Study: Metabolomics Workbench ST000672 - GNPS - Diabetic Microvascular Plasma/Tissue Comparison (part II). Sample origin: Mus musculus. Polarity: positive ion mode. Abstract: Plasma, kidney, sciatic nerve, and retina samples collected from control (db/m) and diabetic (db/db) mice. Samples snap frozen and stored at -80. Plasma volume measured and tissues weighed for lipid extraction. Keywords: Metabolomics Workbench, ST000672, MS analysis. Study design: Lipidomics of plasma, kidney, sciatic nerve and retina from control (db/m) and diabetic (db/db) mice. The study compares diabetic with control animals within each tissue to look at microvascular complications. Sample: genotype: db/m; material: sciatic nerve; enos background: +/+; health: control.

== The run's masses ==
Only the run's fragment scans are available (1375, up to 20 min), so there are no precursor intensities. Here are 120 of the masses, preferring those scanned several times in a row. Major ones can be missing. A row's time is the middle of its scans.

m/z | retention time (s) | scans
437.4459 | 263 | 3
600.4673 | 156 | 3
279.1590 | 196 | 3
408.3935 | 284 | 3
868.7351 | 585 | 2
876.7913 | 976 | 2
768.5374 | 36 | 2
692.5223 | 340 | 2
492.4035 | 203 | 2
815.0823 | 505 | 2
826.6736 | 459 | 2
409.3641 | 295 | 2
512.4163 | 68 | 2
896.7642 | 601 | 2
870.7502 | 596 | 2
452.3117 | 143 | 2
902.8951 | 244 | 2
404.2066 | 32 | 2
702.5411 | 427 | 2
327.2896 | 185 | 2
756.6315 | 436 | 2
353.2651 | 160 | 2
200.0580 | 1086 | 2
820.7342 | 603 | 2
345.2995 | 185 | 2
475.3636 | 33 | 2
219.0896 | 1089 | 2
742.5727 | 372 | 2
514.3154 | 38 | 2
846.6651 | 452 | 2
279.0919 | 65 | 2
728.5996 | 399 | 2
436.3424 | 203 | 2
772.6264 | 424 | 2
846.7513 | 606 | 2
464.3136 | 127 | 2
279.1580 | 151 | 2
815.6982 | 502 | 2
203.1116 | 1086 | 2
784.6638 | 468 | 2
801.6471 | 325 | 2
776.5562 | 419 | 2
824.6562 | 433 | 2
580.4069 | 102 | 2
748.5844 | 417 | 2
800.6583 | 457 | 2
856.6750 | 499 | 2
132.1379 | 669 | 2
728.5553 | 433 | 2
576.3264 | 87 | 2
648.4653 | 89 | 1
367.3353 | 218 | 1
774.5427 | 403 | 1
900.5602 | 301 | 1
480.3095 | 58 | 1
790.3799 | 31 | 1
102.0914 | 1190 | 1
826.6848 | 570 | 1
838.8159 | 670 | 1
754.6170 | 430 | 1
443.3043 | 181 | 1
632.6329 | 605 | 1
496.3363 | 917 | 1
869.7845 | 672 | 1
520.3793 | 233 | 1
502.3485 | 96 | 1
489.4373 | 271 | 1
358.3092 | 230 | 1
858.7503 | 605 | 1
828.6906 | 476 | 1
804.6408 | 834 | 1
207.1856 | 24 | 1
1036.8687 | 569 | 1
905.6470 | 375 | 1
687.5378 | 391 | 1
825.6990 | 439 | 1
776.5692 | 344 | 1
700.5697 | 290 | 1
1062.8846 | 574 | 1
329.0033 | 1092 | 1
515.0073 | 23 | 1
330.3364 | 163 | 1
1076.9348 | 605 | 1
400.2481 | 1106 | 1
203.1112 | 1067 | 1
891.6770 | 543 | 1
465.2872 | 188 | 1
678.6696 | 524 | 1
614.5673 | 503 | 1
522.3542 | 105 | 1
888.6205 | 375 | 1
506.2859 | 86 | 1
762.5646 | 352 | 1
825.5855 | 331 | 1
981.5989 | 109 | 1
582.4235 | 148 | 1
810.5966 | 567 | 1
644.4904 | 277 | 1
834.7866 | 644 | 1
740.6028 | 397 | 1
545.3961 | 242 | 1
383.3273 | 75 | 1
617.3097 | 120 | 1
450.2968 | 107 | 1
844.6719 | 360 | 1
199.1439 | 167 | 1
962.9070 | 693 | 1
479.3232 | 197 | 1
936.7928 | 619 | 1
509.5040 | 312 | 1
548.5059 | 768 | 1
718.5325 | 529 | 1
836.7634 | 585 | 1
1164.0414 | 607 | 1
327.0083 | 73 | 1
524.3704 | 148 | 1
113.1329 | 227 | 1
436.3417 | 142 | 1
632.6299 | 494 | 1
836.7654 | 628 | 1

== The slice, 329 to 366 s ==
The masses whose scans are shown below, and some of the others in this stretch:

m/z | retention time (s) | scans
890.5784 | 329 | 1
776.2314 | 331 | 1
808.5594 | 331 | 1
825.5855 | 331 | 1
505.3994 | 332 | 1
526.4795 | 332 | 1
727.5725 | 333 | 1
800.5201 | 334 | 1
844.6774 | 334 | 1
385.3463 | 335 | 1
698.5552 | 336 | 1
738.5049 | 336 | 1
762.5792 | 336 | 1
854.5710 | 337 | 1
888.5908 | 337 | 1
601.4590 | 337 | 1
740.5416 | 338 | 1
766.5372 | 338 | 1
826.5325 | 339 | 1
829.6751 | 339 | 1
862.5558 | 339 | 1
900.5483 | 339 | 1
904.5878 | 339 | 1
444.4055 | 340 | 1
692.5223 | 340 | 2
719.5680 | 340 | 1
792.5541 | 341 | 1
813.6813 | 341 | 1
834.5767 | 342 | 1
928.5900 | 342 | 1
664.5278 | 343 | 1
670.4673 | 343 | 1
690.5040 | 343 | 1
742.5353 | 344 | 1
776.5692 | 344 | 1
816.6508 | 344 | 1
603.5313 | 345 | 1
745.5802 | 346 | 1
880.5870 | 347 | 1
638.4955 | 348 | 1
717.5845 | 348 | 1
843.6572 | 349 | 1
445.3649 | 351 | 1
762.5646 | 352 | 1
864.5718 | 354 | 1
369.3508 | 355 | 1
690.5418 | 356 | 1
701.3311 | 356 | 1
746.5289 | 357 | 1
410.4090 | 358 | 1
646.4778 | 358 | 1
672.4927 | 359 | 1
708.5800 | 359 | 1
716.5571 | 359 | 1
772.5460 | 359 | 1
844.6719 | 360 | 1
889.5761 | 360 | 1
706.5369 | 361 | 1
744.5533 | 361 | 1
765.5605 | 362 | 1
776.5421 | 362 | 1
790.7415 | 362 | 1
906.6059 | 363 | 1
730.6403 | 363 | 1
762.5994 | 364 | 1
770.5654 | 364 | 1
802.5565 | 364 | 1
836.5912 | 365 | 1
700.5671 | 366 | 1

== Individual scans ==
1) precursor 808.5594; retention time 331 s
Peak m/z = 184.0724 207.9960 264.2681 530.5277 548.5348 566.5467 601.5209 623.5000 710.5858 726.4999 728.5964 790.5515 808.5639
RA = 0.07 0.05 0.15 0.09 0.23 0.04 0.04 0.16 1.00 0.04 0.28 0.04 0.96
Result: Ion formula C42H82NO11S+; adduct and structure open.

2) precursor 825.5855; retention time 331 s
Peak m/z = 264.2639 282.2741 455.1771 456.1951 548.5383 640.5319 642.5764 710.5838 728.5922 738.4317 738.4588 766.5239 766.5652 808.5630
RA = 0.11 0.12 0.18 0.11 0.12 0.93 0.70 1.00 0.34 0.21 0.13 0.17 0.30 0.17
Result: Likely the lipid SHexCer 36:1;O2 (C42H81NO11S, [M+NH4]+).
Fragment ions: 548.5383: C36H70NO2+; 710.5838: C41H78N2O7+•; 808.5630: C42H82NO11S+ loss of NH3

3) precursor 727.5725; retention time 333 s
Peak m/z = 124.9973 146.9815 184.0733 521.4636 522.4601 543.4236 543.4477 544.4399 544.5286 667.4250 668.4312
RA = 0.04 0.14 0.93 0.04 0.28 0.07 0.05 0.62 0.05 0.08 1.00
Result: Ion formula probably C41H80N2O6P+. A better scan would help confirm this.
Fragment ions: 124.9973: C4HN2O3+; 184.0733: C5H15NO4P+

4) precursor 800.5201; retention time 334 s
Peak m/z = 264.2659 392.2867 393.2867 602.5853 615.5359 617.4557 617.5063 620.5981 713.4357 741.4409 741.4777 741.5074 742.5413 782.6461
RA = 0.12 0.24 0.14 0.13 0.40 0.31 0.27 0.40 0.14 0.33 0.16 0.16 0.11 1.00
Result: Ion formula probably C44H76NNaO8P+. Class: Glycerophospholipids.
Fragment ions: 264.2659: C16H35NNa+; 713.4357: C39H65NNaO7P+•; 741.4409: C41H67NaO8P+ loss of C3H9N; 741.4777: C42H71NaO7P+ loss of C2H5NO

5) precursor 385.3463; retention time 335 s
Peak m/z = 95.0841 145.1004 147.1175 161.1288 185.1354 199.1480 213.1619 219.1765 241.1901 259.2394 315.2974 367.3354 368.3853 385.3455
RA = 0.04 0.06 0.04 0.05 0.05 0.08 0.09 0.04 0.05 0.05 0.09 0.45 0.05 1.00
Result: Ion formula C27H45O+; adduct and structure open. Class: Steroids and steroid derivatives.
Fragment ions: 145.1004: C11H13+; 147.1175: C11H15+; 199.1480: C15H19+; 367.3354: C27H43+ loss of H2O; 385.3455: C27H45O+ precursor
Possible structures (probability): Vitamin D3, C=C1CCC(O)CC1=CC=C1CCCC2(C)C1CCC2C(C)CCCC(C)C as [M+H]+ 0.15; 7alpha-Hydroxycholesterol, CC(C)CCCC(C)C1CCC2C3C(O)C=C4CC(O)CCC4(C)C3CCC12C as [M+H-H2O]+ 0.05; something else 0.80

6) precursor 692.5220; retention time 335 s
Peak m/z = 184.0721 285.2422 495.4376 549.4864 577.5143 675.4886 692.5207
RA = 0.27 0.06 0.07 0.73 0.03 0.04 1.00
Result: Ion formula C37H75NO8P+; adduct and structure open. Class: Glycerophospholipids.
Fragment ions: 184.0721: C5H15NO4P+; 285.2422: C17H33O3+; 495.4376: C31H59O4+; 549.4864: C35H65O4+; 692.5207: C37H75NO8P+ precursor

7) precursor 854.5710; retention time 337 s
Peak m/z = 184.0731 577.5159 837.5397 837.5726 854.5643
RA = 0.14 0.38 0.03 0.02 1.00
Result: Formula only (level 4): ion C43H85NO13P+; adduct uncertain.
Fragment ions: 184.0731: C5H15NO4P+; 577.5159: C37H69O4+

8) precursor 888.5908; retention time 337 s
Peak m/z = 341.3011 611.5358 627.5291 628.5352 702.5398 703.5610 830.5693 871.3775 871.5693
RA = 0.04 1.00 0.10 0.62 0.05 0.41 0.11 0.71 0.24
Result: C47H87NO12P+; most likely C47H83O12P as [M+NH4]+. No structure assigned. A better scan would help confirm this.
Fragment ions: 702.5398: C39H77NO7P+; 703.5610: C40H80O7P+; 830.5693: C45H83O11P+•; 871.5693: C47H84O12P+ loss of NH3

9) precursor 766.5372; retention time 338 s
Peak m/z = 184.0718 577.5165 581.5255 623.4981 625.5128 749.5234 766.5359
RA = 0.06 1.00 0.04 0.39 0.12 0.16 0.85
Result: Ion formula probably C43H77NO8P+.
Fragment ions: 577.5165: C37H69O4+; 581.5255: C40H69O2+; 766.5359: C43H77NO8P+ precursor

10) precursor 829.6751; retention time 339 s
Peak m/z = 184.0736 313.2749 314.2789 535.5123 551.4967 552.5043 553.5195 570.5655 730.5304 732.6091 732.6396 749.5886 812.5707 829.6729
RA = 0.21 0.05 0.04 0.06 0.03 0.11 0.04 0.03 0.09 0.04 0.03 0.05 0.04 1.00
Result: Ion formula probably C47H94N2O7P+.
Fragment ions: 184.0736: C5H15NO4P+; 732.6396: C46H87NO3P+; 829.6729: C47H94N2O7P+ precursor

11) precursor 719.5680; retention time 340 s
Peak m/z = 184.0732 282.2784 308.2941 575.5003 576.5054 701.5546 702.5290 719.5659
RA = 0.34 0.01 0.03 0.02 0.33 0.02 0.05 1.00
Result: Ion formula probably C39H80N2O7P+.

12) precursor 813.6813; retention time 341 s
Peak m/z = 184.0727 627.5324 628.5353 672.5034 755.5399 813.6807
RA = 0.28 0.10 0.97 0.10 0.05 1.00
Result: Ion formula probably C47H94N2O6P+.

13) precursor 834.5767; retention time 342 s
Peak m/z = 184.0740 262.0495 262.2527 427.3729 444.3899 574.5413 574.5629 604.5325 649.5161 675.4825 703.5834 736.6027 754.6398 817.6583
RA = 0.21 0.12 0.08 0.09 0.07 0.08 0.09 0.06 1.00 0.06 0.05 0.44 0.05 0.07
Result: Likely the lipid SHexCer 38:2;O2 (C44H83NO11S, [M+H]+).
Fragment ions: 262.2527: C18H32N+; 444.3899: C26H54NO2S+; 649.5161: C43H69O4+; 675.4825: C37H71O8S+

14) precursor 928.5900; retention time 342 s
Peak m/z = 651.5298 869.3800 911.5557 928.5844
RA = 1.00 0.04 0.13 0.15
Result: phosphatidylinositol; PI 40:6; C49H83O13P; [M+NH4]+.

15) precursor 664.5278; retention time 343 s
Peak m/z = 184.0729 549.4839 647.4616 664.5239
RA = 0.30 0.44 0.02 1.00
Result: ether phosphatidylcholine; PC O-28:0; C36H74NO7P; [M+H]+.
Fragment ions: 184.0729: C5H15NO4P+; 549.4839: C35H65O4+; 664.5239: C36H75NO7P+ precursor

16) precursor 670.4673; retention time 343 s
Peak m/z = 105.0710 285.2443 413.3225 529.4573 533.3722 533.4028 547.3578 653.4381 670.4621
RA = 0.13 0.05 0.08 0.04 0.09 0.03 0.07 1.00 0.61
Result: C40H64NO7+; most likely C40H60O7 as [M+NH4]+. No structure assigned.
Fragment ions: 105.0710: C8H9+; 653.4381: C40H61O7+ loss of NH3; 670.4621: C40H64NO7+ precursor

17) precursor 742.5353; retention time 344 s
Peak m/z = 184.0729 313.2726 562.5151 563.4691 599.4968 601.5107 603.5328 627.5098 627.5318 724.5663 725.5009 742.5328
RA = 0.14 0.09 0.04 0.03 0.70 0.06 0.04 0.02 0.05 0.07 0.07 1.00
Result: Ion formula probably C41H77NO8P+. Class: Glycerophospholipids.
Fragment ions: 184.0729: C5H15NO4P+; 313.2726: C19H37O3+; 603.5328: C39H71O4+; 742.5328: C41H77NO8P+ precursor

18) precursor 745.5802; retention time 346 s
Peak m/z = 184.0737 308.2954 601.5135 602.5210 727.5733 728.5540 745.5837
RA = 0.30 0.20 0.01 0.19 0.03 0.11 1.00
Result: Ion formula C41H82N2O7P+; adduct and structure open. A better scan would help confirm this.
Fragment ions: 184.0737: C5H15NO4P+; 308.2954: C20H38NO+; 727.5733: C41H80N2O6P+ loss of H2O; 728.5540: C41H79NO7P+ loss of NH3; 745.5837: C41H82N2O7P+ precursor

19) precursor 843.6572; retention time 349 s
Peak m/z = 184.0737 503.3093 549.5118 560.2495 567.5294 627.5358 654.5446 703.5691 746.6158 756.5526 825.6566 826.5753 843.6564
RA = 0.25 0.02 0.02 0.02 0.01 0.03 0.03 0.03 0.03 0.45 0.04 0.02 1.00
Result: C47H92N2O8P+; most likely C47H88NO8P as [M+NH4]+. No structure assigned.
Fragment ions: 184.0737: C5H15NO4P+; 654.5446: C35H77NO7P+; 756.5526: C42H79NO8P+ loss of C5H13N; 843.6564: C47H92N2O8P+ precursor

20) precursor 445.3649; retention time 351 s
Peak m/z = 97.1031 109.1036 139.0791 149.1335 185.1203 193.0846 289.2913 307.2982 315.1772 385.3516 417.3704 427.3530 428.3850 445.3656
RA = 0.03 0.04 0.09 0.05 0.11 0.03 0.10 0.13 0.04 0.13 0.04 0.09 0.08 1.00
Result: Ion formula probably C29H49O3+.

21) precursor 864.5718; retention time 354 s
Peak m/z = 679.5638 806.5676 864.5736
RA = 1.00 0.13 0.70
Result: Ion formula probably C48H83NO10P+.

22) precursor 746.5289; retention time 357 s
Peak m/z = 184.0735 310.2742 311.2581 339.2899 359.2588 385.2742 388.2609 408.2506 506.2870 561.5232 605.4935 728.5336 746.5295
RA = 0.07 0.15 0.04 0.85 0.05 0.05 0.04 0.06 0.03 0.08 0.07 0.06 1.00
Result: A weak lead: PS O-34:2, C40H76NO9P, [M+H]+.
Fragment ions: 184.0735: C5H15NO4P+; 310.2742: C19H36NO2+; 311.2581: C19H35O3+; 339.2899: C21H39O3+; 359.2588: C23H35O3+; 385.2742: C25H37O3+; 561.5232: C37H69O3+; 746.5295: C40H77NO9P+ precursor

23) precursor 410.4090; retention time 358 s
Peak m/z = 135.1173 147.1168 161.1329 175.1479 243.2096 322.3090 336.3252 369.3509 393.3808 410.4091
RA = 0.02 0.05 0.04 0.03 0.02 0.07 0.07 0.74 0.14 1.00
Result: Small ions: 161.1329 C12H17+, 147.1168 C11H15+. Formula: undetermined. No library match.

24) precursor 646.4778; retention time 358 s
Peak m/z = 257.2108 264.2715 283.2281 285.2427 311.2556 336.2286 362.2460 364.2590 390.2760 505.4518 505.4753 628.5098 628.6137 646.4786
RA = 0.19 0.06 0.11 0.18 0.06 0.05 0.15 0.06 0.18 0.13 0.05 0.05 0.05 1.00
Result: A weak lead: PE O-30:2, C35H68NO7P, [M+H]+.
Fragment ions: 257.2108: C15H29O3+; 283.2281: C17H31O3+; 285.2427: C17H33O3+; 336.2286: C16H35NO4P+; 362.2460: C18H37NO4P+; 364.2590: C18H39NO4P+; 390.2760: C20H41NO4P+; 505.4753: C30H66O3P+; 646.4786: C35H69NO7P+ precursor

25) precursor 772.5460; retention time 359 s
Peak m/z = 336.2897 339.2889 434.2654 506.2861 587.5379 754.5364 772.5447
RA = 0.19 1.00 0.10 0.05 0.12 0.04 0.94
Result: A weak lead: PS O-36:3, C42H78NO9P, [M+H]+.
Fragment ions: 336.2897: C21H38NO2+; 339.2889: C21H39O3+; 434.2654: C21H41NO6P+; 506.2861: C24H45NO8P+; 587.5379: C39H71O3+; 772.5447: C42H79NO9P+ precursor

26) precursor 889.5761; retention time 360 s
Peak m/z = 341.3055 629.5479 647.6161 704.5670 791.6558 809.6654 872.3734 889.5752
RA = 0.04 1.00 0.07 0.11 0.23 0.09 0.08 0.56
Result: C47H86O13P+; most likely C47H85O13P as [M+H]+. No structure assigned. Class: Glycerophospholipids.
Fragment ions: 341.3055: C21H41O3+; 629.5479: C41H73O4+; 647.6161: C46H79O+; 889.5752: C47H86O13P+ precursor

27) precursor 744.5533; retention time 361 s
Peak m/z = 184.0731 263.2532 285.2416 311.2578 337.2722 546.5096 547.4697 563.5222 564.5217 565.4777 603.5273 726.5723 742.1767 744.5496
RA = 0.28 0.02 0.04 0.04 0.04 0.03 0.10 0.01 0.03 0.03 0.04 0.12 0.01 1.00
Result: Formula only (level 4): ion C41H79NO8P+; adduct uncertain.
Fragment ions: 184.0731: C5H15NO4P+; 285.2416: C17H33O3+; 311.2578: C19H35O3+; 337.2722: C21H37O3+; 546.5096: C32H68NO5+; 547.4697: C35H63O4+; 563.5222: C40H67O+; 744.5496: C41H79NO8P+ precursor

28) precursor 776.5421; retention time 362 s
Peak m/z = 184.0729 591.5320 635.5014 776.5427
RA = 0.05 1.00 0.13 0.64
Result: Ion formula C41H79NO10P+; adduct and structure open. Class: Glycerophospholipids.
Fragment ions: 184.0729: C5H15NO4P+; 591.5320: C38H71O4+; 635.5014: C35H72O7P+; 776.5427: C41H79NO10P+ precursor

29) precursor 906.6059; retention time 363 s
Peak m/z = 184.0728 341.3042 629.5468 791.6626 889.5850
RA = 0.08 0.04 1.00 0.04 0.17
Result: Comes out with scan 26, and together they fit one molecule, C47H85O13P, as [M+H]+ there and [M+NH4]+ here. PI 38:3, C47H85O13P, [M+NH4]+; phosphatidylinositol by its class-specific fragments.
Fragment ions: 341.3042: C21H41O3+; 629.5468: C41H73O4+; 889.5850: C47H86O13P+ loss of NH3

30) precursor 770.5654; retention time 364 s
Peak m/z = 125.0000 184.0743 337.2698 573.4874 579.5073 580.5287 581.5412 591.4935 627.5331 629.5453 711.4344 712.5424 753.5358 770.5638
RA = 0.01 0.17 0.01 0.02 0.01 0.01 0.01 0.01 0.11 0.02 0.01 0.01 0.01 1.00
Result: Ion formula probably C41H82NNaO8P+. Another ion of the same compound would help confirm this.
Fragment ions: 573.4874: C35H66NaO4+; 629.5453: C39H74NaO4+; 753.5358: C41H79NaO8P+ loss of NH3; 770.5638: C41H82NNaO8P+ precursor

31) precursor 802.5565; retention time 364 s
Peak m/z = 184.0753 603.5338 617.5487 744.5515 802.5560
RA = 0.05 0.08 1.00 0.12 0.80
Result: Lipid: PS 37:2 (C43H80NO10P, [M+H]+).
Fragment ions: 603.5338: C39H71O4+; 617.5487: C40H73O4+; 744.5515: C41H79NO8P+ loss of C2H2O2; 802.5560: C43H81NO10P+ precursor

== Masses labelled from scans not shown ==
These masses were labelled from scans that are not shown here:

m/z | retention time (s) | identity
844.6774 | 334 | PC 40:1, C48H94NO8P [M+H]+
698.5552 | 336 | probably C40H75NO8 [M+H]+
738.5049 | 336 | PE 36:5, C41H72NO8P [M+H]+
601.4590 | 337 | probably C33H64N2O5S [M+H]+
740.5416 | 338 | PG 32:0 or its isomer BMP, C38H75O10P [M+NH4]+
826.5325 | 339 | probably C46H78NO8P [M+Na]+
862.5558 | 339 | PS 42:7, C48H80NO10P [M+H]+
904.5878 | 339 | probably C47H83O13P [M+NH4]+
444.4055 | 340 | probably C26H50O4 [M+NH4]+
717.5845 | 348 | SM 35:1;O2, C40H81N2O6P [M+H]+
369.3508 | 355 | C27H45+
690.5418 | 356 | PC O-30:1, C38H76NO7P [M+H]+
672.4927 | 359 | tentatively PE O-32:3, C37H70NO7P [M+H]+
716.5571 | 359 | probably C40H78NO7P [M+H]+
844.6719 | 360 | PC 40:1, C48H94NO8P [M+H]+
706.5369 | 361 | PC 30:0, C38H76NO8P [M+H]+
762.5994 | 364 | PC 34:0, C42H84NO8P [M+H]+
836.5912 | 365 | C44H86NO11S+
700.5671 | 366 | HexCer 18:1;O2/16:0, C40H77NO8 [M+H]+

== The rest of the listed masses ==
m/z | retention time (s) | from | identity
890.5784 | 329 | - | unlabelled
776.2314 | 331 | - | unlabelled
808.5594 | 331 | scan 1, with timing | probably [M+H]+ of the molecule that gives 825.5855 (likely SHexCer 36:1;O2)
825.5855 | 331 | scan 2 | likely SHexCer 36:1;O2, C42H81NO11S [M+NH4]+
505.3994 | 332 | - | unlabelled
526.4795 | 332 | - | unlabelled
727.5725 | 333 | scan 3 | tentatively C41H80N2O6P+
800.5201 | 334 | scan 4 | tentatively C44H76NNaO8P+
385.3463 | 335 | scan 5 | C27H45O+
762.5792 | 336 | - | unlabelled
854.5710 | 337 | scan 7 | C43H85NO13P+
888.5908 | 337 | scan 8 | probably C47H83O12P [M+NH4]+
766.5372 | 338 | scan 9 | tentatively C43H77NO8P+
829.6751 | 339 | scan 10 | tentatively C47H94N2O7P+
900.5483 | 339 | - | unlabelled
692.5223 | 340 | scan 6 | C37H75NO8P+
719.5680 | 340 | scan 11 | tentatively C39H80N2O7P+
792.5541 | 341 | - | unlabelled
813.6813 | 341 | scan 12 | tentatively C47H94N2O6P+
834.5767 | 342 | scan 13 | likely SHexCer 38:2;O2, C44H83NO11S [M+H]+
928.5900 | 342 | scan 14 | PI 40:6, C49H83O13P [M+NH4]+
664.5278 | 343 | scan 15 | PC O-28:0, C36H74NO7P [M+H]+
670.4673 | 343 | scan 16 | probably C40H60O7 [M+NH4]+
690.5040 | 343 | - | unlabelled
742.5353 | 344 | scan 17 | tentatively C41H77NO8P+
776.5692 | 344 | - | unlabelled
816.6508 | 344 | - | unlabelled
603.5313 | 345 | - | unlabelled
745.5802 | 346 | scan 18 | probably C41H82N2O7P+
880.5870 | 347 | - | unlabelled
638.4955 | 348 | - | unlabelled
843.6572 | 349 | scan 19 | probably C47H88NO8P [M+NH4]+
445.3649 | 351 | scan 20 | tentatively C29H49O3+
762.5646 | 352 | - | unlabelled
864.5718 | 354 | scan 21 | tentatively C48H83NO10P+
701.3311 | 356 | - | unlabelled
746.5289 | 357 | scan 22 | tentatively PS O-34:2, C40H76NO9P [M+H]+
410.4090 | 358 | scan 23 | unlabelled
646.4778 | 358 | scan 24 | tentatively PE O-30:2, C35H68NO7P [M+H]+
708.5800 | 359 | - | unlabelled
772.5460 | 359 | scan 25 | tentatively PS O-36:3, C42H78NO9P [M+H]+
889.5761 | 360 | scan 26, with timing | probably [M+H]+ of the molecule that gives 906.6059 (PI 38:3)
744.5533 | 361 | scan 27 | C41H79NO8P+
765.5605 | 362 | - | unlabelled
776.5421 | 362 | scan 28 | C41H79NO10P+
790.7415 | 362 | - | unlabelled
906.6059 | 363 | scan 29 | PI 38:3, C47H85O13P [M+NH4]+
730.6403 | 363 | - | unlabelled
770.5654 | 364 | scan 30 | tentatively C41H82NNaO8P+
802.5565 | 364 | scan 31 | PS 37:2, C43H80NO10P [M+H]+

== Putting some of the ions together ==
- At 331 s, 2 masses probably come from one molecule, likely SHexCer 36:1;O2 (C42H81NO11S): 825.5855 [M+NH4]+ and 808.5594 [M+H]+.
- At 363 s, 2 masses probably come from one molecule, PI 38:3 (C47H85O13P): 906.6059 [M+NH4]+ and 889.5761 [M+H]+.